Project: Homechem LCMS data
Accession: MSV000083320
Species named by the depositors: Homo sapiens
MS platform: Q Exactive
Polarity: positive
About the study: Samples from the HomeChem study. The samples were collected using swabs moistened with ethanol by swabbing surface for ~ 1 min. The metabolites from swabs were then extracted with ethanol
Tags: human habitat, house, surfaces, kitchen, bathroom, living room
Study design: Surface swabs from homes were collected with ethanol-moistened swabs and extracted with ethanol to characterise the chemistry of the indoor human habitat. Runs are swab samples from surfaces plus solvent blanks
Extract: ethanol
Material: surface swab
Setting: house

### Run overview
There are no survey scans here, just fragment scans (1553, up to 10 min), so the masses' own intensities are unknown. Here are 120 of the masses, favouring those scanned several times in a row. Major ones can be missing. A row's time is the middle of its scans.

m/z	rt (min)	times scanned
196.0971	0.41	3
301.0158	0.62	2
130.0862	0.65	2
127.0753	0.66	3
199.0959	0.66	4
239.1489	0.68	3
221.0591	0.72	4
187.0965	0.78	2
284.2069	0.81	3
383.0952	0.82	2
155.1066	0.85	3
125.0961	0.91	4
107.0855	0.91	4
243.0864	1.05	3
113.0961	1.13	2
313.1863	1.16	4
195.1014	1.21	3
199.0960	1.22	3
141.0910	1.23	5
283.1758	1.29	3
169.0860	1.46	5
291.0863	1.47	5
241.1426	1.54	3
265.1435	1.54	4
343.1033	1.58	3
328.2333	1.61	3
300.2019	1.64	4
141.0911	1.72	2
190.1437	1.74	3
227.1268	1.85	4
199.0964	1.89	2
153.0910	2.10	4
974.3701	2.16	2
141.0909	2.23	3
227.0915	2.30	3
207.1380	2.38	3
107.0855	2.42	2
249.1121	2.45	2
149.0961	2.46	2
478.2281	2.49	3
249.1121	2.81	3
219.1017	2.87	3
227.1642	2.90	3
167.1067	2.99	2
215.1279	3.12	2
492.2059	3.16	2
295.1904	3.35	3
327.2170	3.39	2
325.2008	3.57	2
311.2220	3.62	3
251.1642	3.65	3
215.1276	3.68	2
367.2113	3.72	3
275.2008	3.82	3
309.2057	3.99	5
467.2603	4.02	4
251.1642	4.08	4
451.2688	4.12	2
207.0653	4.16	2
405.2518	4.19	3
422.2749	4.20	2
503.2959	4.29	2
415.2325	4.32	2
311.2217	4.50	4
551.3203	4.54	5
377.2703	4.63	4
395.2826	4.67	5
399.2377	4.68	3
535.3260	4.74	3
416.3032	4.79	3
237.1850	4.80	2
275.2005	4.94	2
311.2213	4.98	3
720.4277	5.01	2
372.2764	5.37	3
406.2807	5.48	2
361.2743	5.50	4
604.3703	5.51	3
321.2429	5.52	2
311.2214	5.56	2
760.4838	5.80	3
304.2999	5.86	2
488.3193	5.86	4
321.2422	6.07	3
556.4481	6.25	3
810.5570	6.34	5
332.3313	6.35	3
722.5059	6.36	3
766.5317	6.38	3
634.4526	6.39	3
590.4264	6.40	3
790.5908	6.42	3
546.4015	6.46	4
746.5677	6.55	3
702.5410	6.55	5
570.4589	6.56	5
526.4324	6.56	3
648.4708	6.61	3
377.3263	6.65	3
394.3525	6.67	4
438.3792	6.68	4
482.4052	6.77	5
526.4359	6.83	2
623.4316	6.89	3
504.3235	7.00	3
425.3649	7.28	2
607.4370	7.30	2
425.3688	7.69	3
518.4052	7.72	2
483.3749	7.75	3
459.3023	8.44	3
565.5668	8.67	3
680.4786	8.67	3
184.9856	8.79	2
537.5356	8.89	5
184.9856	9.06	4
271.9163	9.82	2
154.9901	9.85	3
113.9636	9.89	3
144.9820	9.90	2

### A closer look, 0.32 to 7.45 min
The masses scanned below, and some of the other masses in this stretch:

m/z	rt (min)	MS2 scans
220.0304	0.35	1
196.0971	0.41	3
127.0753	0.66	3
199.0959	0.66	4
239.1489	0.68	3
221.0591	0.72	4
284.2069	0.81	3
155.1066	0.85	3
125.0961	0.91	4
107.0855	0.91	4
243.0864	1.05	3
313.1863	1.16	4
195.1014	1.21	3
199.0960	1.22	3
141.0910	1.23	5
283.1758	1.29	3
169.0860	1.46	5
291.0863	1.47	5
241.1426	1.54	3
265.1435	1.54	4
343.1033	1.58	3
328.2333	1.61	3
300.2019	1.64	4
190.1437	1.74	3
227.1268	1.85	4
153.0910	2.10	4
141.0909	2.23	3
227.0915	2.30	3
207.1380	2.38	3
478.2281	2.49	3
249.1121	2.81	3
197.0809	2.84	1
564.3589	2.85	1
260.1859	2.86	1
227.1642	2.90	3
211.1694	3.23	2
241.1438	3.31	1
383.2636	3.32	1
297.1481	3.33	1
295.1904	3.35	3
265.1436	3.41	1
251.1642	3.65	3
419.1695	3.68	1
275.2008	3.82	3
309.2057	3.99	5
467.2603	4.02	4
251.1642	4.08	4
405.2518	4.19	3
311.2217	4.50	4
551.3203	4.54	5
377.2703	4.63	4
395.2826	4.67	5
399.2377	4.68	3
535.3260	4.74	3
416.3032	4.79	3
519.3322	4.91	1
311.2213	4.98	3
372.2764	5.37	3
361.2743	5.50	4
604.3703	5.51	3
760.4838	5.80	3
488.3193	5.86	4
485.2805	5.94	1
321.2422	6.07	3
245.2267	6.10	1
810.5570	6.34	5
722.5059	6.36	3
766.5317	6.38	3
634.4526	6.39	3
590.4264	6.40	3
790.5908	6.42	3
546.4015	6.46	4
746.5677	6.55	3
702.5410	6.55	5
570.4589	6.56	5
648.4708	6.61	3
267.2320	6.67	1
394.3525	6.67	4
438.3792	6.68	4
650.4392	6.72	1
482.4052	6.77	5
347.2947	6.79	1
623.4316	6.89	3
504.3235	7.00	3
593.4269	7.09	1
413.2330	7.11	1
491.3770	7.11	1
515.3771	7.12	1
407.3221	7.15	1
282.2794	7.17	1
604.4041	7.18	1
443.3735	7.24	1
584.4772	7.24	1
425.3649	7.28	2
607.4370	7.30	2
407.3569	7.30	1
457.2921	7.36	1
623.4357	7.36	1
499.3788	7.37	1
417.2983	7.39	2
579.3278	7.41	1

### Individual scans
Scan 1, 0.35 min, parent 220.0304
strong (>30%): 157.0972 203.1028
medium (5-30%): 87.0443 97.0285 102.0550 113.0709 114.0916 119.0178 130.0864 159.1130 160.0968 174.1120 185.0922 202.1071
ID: Unknown.

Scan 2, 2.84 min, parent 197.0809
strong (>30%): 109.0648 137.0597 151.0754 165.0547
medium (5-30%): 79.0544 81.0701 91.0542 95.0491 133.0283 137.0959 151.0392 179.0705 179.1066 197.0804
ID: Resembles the [M+H-H2O]+ spectrum of Vanylglycol (COc1cc(C(O)CO)ccc1O, m/z 167.0703); the precursor differs by +CH2O. Ion formula C10H13O4+. The formula is firmer than the structure.
Peak formulas, by exact mass: 79.0544: C6H7+ | 91.0542: C7H7+ | 95.0491: C6H7O+ | 109.0648: C7H9O+ (C3H4O3 lost) | 137.0597: C8H9O2+ (C2H4O2 lost) | 151.0754: C9H11O2+ (CH2O2 lost) | 165.0547: C9H9O3+ (CH4O lost) | 179.0705: C10H11O3+ (H2O lost) | 197.0804: C10H13O4+ precursor

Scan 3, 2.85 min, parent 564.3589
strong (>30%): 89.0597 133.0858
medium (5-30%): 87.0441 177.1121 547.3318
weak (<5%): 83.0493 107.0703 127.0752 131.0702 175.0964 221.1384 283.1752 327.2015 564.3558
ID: [M+NH4]+ of dodecaethylene glycol (C24H50O13); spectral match. O(CCOCCOCCO)CCOCCOCCOCCOCCOCCOCCOCCOCCO No standard was run, so an isomer is possible. Class: Organic oxygen compounds / Organooxygen compounds.
Peak formulas, by exact mass: 87.0441: C4H7O2+ | 89.0597: C4H9O2+ from *CCOCCO | 131.0702: C6H11O3+ | 133.0858: C6H13O3+ from *CCOCCOCCO | 175.0964: C8H15O4+ | 177.1121: C8H17O4+ from *CCOCCOCCOCCO | 221.1384: C10H21O5+ from *CCOCCOCCOCCOCCO | 547.3318: C24H51O13+ (NH3 lost) | 564.3558: C24H54NO13+ precursor

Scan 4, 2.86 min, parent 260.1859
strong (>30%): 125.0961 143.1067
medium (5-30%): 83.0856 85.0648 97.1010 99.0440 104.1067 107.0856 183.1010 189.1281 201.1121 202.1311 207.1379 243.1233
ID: Ion formula C13H26NO4+; adduct and structure open.
Peak formulas, by exact mass: 83.0856: C6H11+ | 85.0648: C5H9O+ | 97.1010: C7H13+ | 99.0440: C5H7O2+ | 107.0856: C8H11+ | 143.1067: C8H15O2+ | 183.1010: C10H15O3+ | 189.1281: C13H17O+ | 201.1121: C10H17O4+ (C3H9N lost) | 207.1379: C13H19O2+ (2 H2O + NH3 lost)

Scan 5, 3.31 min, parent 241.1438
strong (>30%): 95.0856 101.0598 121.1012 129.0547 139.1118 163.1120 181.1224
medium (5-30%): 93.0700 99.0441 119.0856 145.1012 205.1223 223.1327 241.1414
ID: Ion formula C13H21O4+; adduct and structure open.
Peak formulas, by exact mass: 93.0700: C7H9+ | 95.0856: C7H11+ | 99.0441: C5H7O2+ | 101.0598: C5H9O2+ | 119.0856: C9H11+ | 129.0547: C6H9O3+ | 139.1118: C9H15O+ | 145.1012: C11H13+ | 163.1120: C11H15O+ (C2H6O3 lost) | 181.1224: C11H17O2+ (C2H4O2 lost) | 205.1223: C13H17O2+ (2 H2O lost) | 223.1327: C13H19O3+ (H2O lost) | 241.1414: C13H21O4+ precursor

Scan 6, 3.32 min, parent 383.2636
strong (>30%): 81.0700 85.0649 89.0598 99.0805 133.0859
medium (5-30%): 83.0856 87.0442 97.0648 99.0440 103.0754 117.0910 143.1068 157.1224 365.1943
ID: C18H39O8+; most likely C18H38O8 as [M+H]+. No structure assigned. Likely class: Organooxygen compounds.
Peak formulas, by exact mass: 81.0700: C6H9+ | 83.0856: C6H11+ | 85.0649: C5H9O+ | 87.0442: C4H7O2+ | 89.0598: C4H9O2+ | 97.0648: C6H9O+ | 99.0440: C5H7O2+ | 99.0805: C6H11O+ | 103.0754: C5H11O2+ | 117.0910: C6H13O2+ | 133.0859: C6H13O3+ | 143.1068: C8H15O2+ | 157.1224: C9H17O2+

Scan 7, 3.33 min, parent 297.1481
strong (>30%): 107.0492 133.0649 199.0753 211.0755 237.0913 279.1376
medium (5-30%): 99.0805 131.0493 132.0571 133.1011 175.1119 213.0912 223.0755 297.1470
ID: Ion formula probably C19H21O3+.
Peak formulas, by exact mass: 99.0805: C6H11O+ | 107.0492: C7H7O+ | 131.0493: C9H7O+ | 132.0571: C9H8O+• | 133.0649: C9H9O+ | 133.1011: C10H13+ | 175.1119: C12H15O+ | 199.0753: C13H11O2+ (C6H10O lost) | 211.0755: C14H11O2+ (C5H10O lost) | 213.0912: C14H13O2+ (C5H8O lost) | 223.0755: C15H11O2+ (C4H10O lost) | 237.0913: C16H13O2+ (C3H8O lost) | 279.1376: C19H19O2+ (H2O lost) | 297.1470: C19H21O3+ precursor

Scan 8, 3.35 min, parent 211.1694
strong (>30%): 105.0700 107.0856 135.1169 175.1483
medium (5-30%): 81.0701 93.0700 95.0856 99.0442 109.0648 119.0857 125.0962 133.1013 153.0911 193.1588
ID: C13H23O2+; most likely C13H22O2 as [M+H]+. No structure assigned.
Peak formulas, by exact mass: 81.0701: C6H9+ | 93.0700: C7H9+ | 95.0856: C7H11+ | 99.0442: C5H7O2+ | 105.0700: C8H9+ | 107.0856: C8H11+ | 109.0648: C7H9O+ | 133.1013: C10H13+ | 135.1169: C10H15+ (C3H8O2 lost) | 153.0911: C9H13O2+ (C4H10 lost) | 175.1483: C13H19+ (2 H2O lost) | 193.1588: C13H21O+ (H2O lost)
Structure candidates for C13H22O2 [M+H]+, most likely first: CC(=O)CCC=C(C)CCC(=O)C(C)C (in silico) 0.09 | C=C1CCC(O)C(C)(C)C1CCC(C)=O 0.07 | 4-(4-hydroxy-2,6,6-trimethylcyclohexen-1-yl)butan-2-one, CC(=O)CCC1=C(C)CC(O)CC1(C)C 0.04 | none of these 0.80

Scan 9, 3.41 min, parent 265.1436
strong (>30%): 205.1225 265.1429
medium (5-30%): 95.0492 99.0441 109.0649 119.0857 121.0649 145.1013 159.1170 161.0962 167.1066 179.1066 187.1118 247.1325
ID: Ion formula C15H21O4+; adduct and structure open.
Peak formulas, by exact mass: 95.0492: C6H7O+ | 99.0441: C5H7O2+ | 109.0649: C7H9O+ | 119.0857: C9H11+ | 121.0649: C8H9O+ | 145.1013: C11H13+ | 159.1170: C12H15+ | 161.0962: C11H13O+ | 167.1066: C10H15O2+ (C5H6O2 lost) | 179.1066: C11H15O2+ (C4H6O2 lost) | 187.1118: C13H15O+ (C2H6O3 lost) | 205.1225: C13H17O2+ (C2H4O2 lost) | 247.1325: C15H19O3+ (H2O lost) | 265.1429: C15H21O4+ precursor

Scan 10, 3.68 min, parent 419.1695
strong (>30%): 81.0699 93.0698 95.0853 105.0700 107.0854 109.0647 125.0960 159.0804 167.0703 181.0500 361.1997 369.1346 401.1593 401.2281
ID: Ion formula probably C22H27O8+.
Peak formulas, by exact mass: 81.0699: C6H9+ | 93.0698: C7H9+ | 95.0853: C7H11+ | 105.0700: C8H9+ | 107.0854: C8H11+ | 109.0647: C7H9O+ | 159.0804: C11H11O+ | 167.0703: C9H11O3+ | 181.0500: C9H9O4+ | 369.1346: C21H21O6+ | 401.1593: C22H25O7+ (H2O lost)

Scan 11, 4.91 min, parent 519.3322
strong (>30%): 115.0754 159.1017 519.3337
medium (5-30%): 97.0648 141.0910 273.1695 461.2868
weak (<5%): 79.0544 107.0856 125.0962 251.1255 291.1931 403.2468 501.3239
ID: Level 4: C30H46O7 | [M+H]+.
Peak formulas, by exact mass: 79.0544: C6H7+ | 97.0648: C6H9O+ | 107.0856: C8H11+ | 115.0754: C6H11O2+ | 141.0910: C8H13O2+ | 159.1017: C8H15O3+ | 273.1695: C14H25O5+ | 403.2468: C24H35O5+ | 519.3337: C30H47O7+ precursor

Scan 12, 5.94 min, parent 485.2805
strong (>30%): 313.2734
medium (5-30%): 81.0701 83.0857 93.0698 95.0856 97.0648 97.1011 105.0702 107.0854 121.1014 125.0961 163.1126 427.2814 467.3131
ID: Small ions: 107.0854 C8H11+, 105.0702 C8H9+, 97.1011 C7H13+, 97.0648 C6H9O+, 95.0856 C7H11+, 93.0698 C7H9+, 83.0857 C6H11+, 81.0701 C6H9+.

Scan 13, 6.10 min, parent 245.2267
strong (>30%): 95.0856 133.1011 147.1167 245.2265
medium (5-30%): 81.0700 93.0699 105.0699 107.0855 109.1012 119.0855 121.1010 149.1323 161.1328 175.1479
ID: Ion formula C18H29+; adduct and structure open.
Peak formulas, by exact mass: 81.0700: C6H9+ | 93.0699: C7H9+ | 95.0856: C7H11+ | 105.0699: C8H9+ | 107.0855: C8H11+ | 109.1012: C8H13+ | 119.0855: C9H11+ | 133.1011: C10H13+ | 147.1167: C11H15+ (C7H14 lost) | 149.1323: C11H17+ (C7H12 lost) | 161.1328: C12H17+ (C6H12 lost) | 175.1479: C13H19+ (C5H10 lost) | 245.2265: C18H29+ precursor

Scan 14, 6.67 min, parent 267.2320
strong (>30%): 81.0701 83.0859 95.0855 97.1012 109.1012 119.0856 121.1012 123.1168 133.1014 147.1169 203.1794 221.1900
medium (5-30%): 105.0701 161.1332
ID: Ion formula C17H31O2+; adduct and structure open.
Peak formulas, by exact mass: 81.0701: C6H9+ | 83.0859: C6H11+ | 95.0855: C7H11+ | 97.1012: C7H13+ | 105.0701: C8H9+ | 109.1012: C8H13+ | 119.0856: C9H11+ | 123.1168: C9H15+ | 133.1014: C10H13+ | 203.1794: C15H23+ | 221.1900: C15H25O+ (C2H6O lost)

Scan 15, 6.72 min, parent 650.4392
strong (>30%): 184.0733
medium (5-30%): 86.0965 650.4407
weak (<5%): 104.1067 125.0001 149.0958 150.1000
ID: Tentatively the lipid PC 25:1;O (C33H65NO9P, [M]+).
Peak formulas, by exact mass: 86.0965: C5H12N+ | 125.0001: C2H6O4P+ | 184.0733: C5H15NO4P+ | 650.4407: C33H65NO9P+ precursor

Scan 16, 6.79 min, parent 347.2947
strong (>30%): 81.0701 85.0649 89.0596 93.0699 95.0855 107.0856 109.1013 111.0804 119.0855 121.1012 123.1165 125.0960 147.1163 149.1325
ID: Ion formula C23H39O2+; adduct and structure open.
Peak formulas, by exact mass: 81.0701: C6H9+ | 85.0649: C5H9O+ | 93.0699: C7H9+ | 95.0855: C7H11+ | 107.0856: C8H11+ | 109.1013: C8H13+ | 111.0804: C7H11O+ | 119.0855: C9H11+ | 123.1165: C9H15+ | 147.1163: C11H15+ | 149.1325: C11H17+

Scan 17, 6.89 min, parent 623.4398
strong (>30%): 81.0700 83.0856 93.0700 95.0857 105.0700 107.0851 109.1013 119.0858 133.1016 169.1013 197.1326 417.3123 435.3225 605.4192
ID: Small ions: 169.1013 C13H13+, 133.1016 C10H13+, 119.0858 C9H11+, 109.1013 C8H13+, 107.0851 C8H11+, 105.0700 C8H9+, 95.0857 C7H11+, 93.0700 C7H9+, 83.0856 C6H11+, 81.0700 C6H9+.

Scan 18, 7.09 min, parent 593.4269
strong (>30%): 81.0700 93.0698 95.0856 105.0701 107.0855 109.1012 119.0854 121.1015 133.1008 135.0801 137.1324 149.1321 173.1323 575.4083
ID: Small ions: 173.1323 C13H17+, 149.1321 C11H17+, 137.1324 C10H17+, 135.0801 C9H11O+, 133.1008 C10H13+, 119.0854 C9H11+, 109.1012 C8H13+, 107.0855 C8H11+, 105.0701 C8H9+, 95.0856 C7H11+, 93.0698 C7H9+, 81.0700 C6H9+.

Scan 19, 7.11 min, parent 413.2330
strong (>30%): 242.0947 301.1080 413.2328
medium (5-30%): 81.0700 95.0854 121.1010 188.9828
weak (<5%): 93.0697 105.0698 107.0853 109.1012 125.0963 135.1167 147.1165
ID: Ion formula probably C20H38NaO5S+. This scan alone may not settle the call.
Peak formulas, by exact mass: 81.0700: C6H9+ | 93.0697: C7H9+ | 95.0854: C7H11+ | 105.0698: C8H9+ | 107.0853: C8H11+ | 109.1012: C8H13+ | 135.1167: C10H15+ | 147.1165: C11H15+ | 188.9828: C4H6NaO5S+ | 301.1080: C12H22NaO5S+ | 413.2328: C20H38NaO5S+ precursor

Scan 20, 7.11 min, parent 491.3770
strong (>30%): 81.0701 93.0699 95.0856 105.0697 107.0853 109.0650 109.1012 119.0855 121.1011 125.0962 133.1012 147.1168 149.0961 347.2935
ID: Small ions: 149.0961 C10H13O+, 147.1168 C11H15+, 133.1012 C10H13+, 119.0855 C9H11+, 109.1012 C8H13+, 109.0650 C7H9O+, 107.0853 C8H11+, 105.0697 C8H9+, 95.0856 C7H11+, 93.0699 C7H9+, 81.0701 C6H9+. Tentative formulas, best first: C27H55O5S+, score 0.45.

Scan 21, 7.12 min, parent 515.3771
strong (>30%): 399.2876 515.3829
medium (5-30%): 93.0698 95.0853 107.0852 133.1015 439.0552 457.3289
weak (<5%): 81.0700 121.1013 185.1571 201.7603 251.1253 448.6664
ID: Small ions: 133.1015 C10H13+, 107.0852 C8H11+, 95.0853 C7H11+, 93.0698 C7H9+, 81.0700 C6H9+.

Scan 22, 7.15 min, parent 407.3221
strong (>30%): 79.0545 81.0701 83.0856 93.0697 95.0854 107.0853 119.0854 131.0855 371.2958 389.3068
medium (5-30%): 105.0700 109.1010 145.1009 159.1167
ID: Small ions: 159.1167 C12H15+, 145.1009 C11H13+, 131.0855 C10H11+, 119.0854 C9H11+, 109.1010 C8H13+, 107.0853 C8H11+, 105.0700 C8H9+, 95.0854 C7H11+, 93.0697 C7H9+, 83.0856 C6H11+, 81.0701 C6H9+, 79.0545 C6H7+.

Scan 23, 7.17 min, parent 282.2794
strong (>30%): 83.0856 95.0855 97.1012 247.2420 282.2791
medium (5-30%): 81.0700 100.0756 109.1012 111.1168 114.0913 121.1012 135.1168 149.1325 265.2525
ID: Tentatively the lipid FA 18:1 amide (C18H35NO, [M+H]+).
Peak formulas, by exact mass: 81.0700: C6H9+ | 83.0856: C6H11+ | 95.0855: C7H11+ | 97.1012: C7H13+ | 100.0756: C5H10NO+ | 109.1012: C8H13+ | 111.1168: C8H15+ | 114.0913: C6H12NO+ | 135.1168: C10H15+ | 149.1325: C11H17+ | 247.2420: C18H31+ (H2O + NH3 lost) | 265.2525: C18H33O+ (NH3 lost) | 282.2791: C18H36NO+ precursor

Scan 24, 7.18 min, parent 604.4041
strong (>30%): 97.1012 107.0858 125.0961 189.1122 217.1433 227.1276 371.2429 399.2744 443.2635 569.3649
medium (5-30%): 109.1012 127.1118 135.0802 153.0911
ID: C31H58NO10+; most likely C31H54O10 as [M+NH4]+. No structure assigned.
Peak formulas, by exact mass: 97.1012: C7H13+ | 107.0858: C8H11+ | 109.1012: C8H13+ | 127.1118: C8H15O+ | 135.0802: C9H11O+ | 153.0911: C9H13O2+ | 189.1122: C9H17O4+ | 217.1433: C11H21O4+ | 227.1276: C12H19O4+ | 371.2429: C20H35O6+ | 399.2744: C22H39O6+ | 443.2635: C23H39O8+

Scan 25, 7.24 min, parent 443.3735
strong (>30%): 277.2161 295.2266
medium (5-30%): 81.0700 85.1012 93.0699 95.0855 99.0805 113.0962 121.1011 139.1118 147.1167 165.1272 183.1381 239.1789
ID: Tentative formulas, best first: C26H51O5+, score 0.56. If right, neutral C26H50O5, [M+H]+. Assuming C26H51O5+: fragment formulas: 239.1789 C18H23+, 183.1381 C11H19O2+, 165.1272 C11H17O+, 147.1167 C11H15+, 139.1118 C9H15O+, 113.0962 C7H13O+, 99.0805 C6H11O+, 95.0855 C7H11+, 93.0699 C7H9+, 85.1012 C6H13+, 81.0700 C6H9+.

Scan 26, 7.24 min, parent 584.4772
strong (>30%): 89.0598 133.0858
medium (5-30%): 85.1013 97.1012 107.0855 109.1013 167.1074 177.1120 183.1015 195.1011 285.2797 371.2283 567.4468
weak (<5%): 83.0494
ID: Small ions: 133.0858 C6H13O3+, 109.1013 C8H13+, 107.0855 C8H11+, 97.1012 C7H13+, 89.0598 C4H9O2+, 85.1013 C6H13+. Often a marker: 133.0858 (polyethylene glycol unit), 89.0598 (polyethylene glycol unit); isomers are possible.

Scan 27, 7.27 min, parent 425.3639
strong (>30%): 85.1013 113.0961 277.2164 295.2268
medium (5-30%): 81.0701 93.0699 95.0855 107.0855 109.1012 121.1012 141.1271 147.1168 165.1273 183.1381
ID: Small ions: 165.1273 C11H17O+, 147.1168 C11H15+, 141.1271 C9H17O+, 113.0961 C7H13O+, 109.1012 C8H13+, 107.0855 C8H11+, 95.0855 C7H11+, 93.0699 C7H9+, 85.1013 C6H13+, 81.0701 C6H9+. Tentative formulas, best first: C26H49O4+, score 0.32.

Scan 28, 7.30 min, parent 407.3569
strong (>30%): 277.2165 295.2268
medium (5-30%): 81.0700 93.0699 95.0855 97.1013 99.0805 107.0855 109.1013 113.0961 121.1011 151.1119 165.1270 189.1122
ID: Small ions: 165.1270 C11H17O+, 151.1119 C10H15O+, 113.0961 C7H13O+, 109.1013 C8H13+, 107.0855 C8H11+, 99.0805 C6H11O+, 97.1013 C7H13+, 95.0855 C7H11+, 93.0699 C7H9+, 81.0700 C6H9+.

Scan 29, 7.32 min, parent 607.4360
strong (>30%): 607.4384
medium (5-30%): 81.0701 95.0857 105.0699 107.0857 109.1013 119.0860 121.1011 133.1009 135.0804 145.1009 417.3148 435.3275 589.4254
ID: Ion formula C39H59O5+; adduct and structure open. This scan alone may not settle the call.
Peak formulas, by exact mass: 81.0701: C6H9+ | 95.0857: C7H11+ | 105.0699: C8H9+ | 107.0857: C8H11+ | 109.1013: C8H13+ | 119.0860: C9H11+ | 133.1009: C10H13+ | 135.0804: C9H11O+ | 145.1009: C11H13+ | 417.3148: C30H41O+ | 589.4254: C39H57O4+ (H2O lost) | 607.4384: C39H59O5+ precursor

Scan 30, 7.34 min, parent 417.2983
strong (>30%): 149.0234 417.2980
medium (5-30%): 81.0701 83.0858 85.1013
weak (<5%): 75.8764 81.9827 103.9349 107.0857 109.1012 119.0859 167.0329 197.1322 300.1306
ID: C26H41O4+; most likely C26H40O4 as [M+H]+. No structure assigned.
Peak formulas, by exact mass: 81.0701: C6H9+ | 83.0858: C6H11+ | 85.1013: C6H13+ | 107.0857: C8H11+ | 109.1012: C8H13+ | 149.0234: C8H5O3+ | 417.2980: C26H41O4+ precursor
Structure candidates for C26H40O4 [M+H]+, most likely first: CCCCCC=CCCOC(=O)c1ccccc1C(=O)OCCCCCCCCC (in silico) 0.13 | none of these 0.87

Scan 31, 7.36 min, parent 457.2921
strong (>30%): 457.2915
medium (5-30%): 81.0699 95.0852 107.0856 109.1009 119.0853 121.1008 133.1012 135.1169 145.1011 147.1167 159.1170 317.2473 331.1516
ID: Ion formula probably C26H42NaO5+.
Peak formulas, by exact mass: 81.0699: C6H9+ | 95.0852: C7H11+ | 107.0856: C8H11+ | 109.1009: C8H13+ | 119.0853: C9H11+ | 133.1012: C10H13+ | 135.1169: C10H15+ | 145.1011: C11H13+ | 147.1167: C11H15+ | 159.1170: C12H15+ | 317.2473: C21H33O2+ | 331.1516: C17H24NaO5+ | 457.2915: C26H42NaO5+ precursor
Structure candidates for C26H42O5 [M+Na]+, most likely first: 1alpha,24,25-trihydroxy-22-oxavitamin D3, C=C1C(=CC=C2CCCC3(C)C2CCC3C(C)OCC(O)C(C)(C)O)CC(O)CC1O 0.09 | C=C1C(=CC=C2CCCC3(C)C2CCC3C(C)OCCC(C)(O)CO)CC(O)CC1O 0.06 | none of these 0.85

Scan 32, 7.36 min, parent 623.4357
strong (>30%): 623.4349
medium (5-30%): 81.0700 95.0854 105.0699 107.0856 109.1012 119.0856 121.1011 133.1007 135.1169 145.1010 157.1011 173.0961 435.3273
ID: Small ions: 157.1011 C12H13+, 145.1010 C11H13+, 135.1169 C10H15+, 133.1007 C10H13+, 119.0856 C9H11+, 109.1012 C8H13+, 107.0856 C8H11+, 105.0699 C8H9+, 95.0854 C7H11+, 81.0700 C6H9+.

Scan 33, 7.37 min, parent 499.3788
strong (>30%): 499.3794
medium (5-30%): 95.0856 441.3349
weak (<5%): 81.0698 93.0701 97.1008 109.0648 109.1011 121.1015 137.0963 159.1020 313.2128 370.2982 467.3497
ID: Ion formula probably C32H51O4+. This scan alone may not settle the call.
Peak formulas, by exact mass: 81.0698: C6H9+ | 93.0701: C7H9+ | 95.0856: C7H11+ | 97.1008: C7H13+ | 109.0648: C7H9O+ | 109.1011: C8H13+ | 137.0963: C9H13O+ | 159.1020: C8H15O3+ | 441.3349: C29H45O3+ (C3H6O lost) | 499.3794: C32H51O4+ precursor

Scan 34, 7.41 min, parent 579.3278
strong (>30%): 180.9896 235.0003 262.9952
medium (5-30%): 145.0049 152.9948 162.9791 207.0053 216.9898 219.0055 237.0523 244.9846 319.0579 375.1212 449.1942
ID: Ion formula probably C28H52O10P+.
Peak formulas, by exact mass: 145.0049: C5H6O3P+ | 152.9948: C3H6O5P+ | 162.9791: C4H4O5P+ | 180.9896: C4H6O6P+ | 207.0053: C6H8O6P+ | 216.9898: C7H6O6P+ | 219.0055: C7H8O6P+ | 235.0003: C7H8O7P+ | 237.0523: C8H14O6P+ | 244.9846: C8H6O7P+ | 262.9952: C8H8O8P+ | 449.1942: C20H34O9P+

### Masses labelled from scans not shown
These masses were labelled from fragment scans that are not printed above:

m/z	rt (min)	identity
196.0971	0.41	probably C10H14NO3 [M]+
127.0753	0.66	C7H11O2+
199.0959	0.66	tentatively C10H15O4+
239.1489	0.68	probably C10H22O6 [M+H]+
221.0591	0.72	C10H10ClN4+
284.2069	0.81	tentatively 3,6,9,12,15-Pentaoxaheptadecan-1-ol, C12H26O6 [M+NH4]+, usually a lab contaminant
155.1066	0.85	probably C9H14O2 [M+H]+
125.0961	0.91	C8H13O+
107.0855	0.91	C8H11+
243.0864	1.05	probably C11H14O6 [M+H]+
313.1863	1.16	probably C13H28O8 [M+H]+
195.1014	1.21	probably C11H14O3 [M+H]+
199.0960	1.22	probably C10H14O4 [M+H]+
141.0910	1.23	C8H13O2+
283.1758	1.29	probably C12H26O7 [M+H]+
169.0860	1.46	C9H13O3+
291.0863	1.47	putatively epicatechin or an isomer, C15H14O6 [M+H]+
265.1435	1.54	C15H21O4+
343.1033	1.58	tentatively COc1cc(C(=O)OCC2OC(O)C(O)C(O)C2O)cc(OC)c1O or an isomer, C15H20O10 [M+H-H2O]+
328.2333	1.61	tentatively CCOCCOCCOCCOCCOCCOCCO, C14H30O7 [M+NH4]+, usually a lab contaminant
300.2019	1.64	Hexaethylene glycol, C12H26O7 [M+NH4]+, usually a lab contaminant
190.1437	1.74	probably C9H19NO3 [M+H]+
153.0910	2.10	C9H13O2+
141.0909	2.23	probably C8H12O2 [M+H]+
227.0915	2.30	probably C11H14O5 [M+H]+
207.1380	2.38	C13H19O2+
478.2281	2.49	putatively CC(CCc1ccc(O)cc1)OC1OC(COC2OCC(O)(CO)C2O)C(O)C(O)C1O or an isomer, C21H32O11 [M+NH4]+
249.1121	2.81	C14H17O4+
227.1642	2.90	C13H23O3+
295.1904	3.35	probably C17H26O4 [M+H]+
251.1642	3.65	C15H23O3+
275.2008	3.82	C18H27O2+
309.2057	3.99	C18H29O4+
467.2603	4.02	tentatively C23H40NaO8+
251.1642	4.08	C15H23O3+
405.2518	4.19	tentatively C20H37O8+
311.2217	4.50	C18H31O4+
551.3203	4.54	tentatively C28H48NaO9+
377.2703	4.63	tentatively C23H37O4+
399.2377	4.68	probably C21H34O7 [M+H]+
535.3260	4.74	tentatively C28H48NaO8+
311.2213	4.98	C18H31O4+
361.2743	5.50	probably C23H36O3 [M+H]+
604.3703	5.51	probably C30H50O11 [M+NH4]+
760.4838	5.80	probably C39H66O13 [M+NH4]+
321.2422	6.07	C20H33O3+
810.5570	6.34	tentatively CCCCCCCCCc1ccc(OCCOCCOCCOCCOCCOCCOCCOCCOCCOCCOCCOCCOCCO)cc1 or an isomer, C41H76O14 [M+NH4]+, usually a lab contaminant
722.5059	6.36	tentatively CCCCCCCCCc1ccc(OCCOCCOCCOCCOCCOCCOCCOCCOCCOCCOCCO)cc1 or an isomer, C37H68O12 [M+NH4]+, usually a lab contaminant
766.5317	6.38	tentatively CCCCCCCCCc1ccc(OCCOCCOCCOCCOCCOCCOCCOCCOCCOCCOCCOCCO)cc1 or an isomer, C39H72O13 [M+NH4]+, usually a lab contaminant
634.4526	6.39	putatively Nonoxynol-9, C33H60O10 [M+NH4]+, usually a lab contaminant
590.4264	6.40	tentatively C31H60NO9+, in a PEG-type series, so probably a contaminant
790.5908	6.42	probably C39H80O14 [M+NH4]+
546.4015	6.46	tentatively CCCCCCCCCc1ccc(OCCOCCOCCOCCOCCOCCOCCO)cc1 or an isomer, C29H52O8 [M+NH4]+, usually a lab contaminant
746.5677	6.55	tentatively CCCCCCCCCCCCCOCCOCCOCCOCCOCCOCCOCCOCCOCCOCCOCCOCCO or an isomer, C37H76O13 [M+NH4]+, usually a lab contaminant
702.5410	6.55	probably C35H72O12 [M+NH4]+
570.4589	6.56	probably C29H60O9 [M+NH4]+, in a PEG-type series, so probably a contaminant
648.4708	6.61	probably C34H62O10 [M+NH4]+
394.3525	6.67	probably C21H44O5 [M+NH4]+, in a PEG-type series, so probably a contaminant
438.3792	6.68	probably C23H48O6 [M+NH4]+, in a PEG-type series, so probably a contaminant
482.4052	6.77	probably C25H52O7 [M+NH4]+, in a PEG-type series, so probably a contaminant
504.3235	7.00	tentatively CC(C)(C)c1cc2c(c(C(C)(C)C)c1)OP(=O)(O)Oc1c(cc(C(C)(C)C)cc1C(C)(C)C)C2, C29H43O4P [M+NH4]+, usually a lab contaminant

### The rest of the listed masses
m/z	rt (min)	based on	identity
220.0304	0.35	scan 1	not assigned
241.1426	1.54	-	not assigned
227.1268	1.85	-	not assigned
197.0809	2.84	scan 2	C10H13O4+
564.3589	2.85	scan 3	putatively dodecaethylene glycol, C24H50O13 [M+NH4]+, usually a lab contaminant
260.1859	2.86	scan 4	C13H26NO4+
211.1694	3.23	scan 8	probably C13H22O2 [M+H]+
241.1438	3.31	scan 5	C13H21O4+
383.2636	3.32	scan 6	probably C18H38O8 [M+H]+
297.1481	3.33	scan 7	tentatively C19H21O3+
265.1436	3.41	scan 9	C15H21O4+
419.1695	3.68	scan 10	tentatively C22H27O8+
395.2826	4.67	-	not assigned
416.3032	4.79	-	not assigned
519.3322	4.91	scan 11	probably C30H46O7 [M+H]+
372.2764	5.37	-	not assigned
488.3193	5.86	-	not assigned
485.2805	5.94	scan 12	not assigned
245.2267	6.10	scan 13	C18H29+
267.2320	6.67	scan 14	C17H31O2+
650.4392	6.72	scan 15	tentatively PC 25:1;O, C33H65NO9P [M]+
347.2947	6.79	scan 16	C23H39O2+
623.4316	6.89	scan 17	not assigned
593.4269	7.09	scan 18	not assigned
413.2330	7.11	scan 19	tentatively C20H38NaO5S+
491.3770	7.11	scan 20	not assigned
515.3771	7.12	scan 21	not assigned
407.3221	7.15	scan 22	not assigned
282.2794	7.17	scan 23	tentatively FA 18:1 amide, C18H35NO [M+H]+, usually a lab contaminant
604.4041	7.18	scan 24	probably C31H54O10 [M+NH4]+
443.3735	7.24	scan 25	not assigned
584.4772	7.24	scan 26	not assigned
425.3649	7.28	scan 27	not assigned
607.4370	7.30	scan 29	probably C39H59O5+
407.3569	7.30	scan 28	not assigned
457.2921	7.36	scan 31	tentatively C26H42NaO5+
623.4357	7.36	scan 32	not assigned
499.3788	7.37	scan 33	tentatively C32H51O4+
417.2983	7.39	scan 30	probably C26H40O4 [M+H]+
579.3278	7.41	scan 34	tentatively C28H52O10P+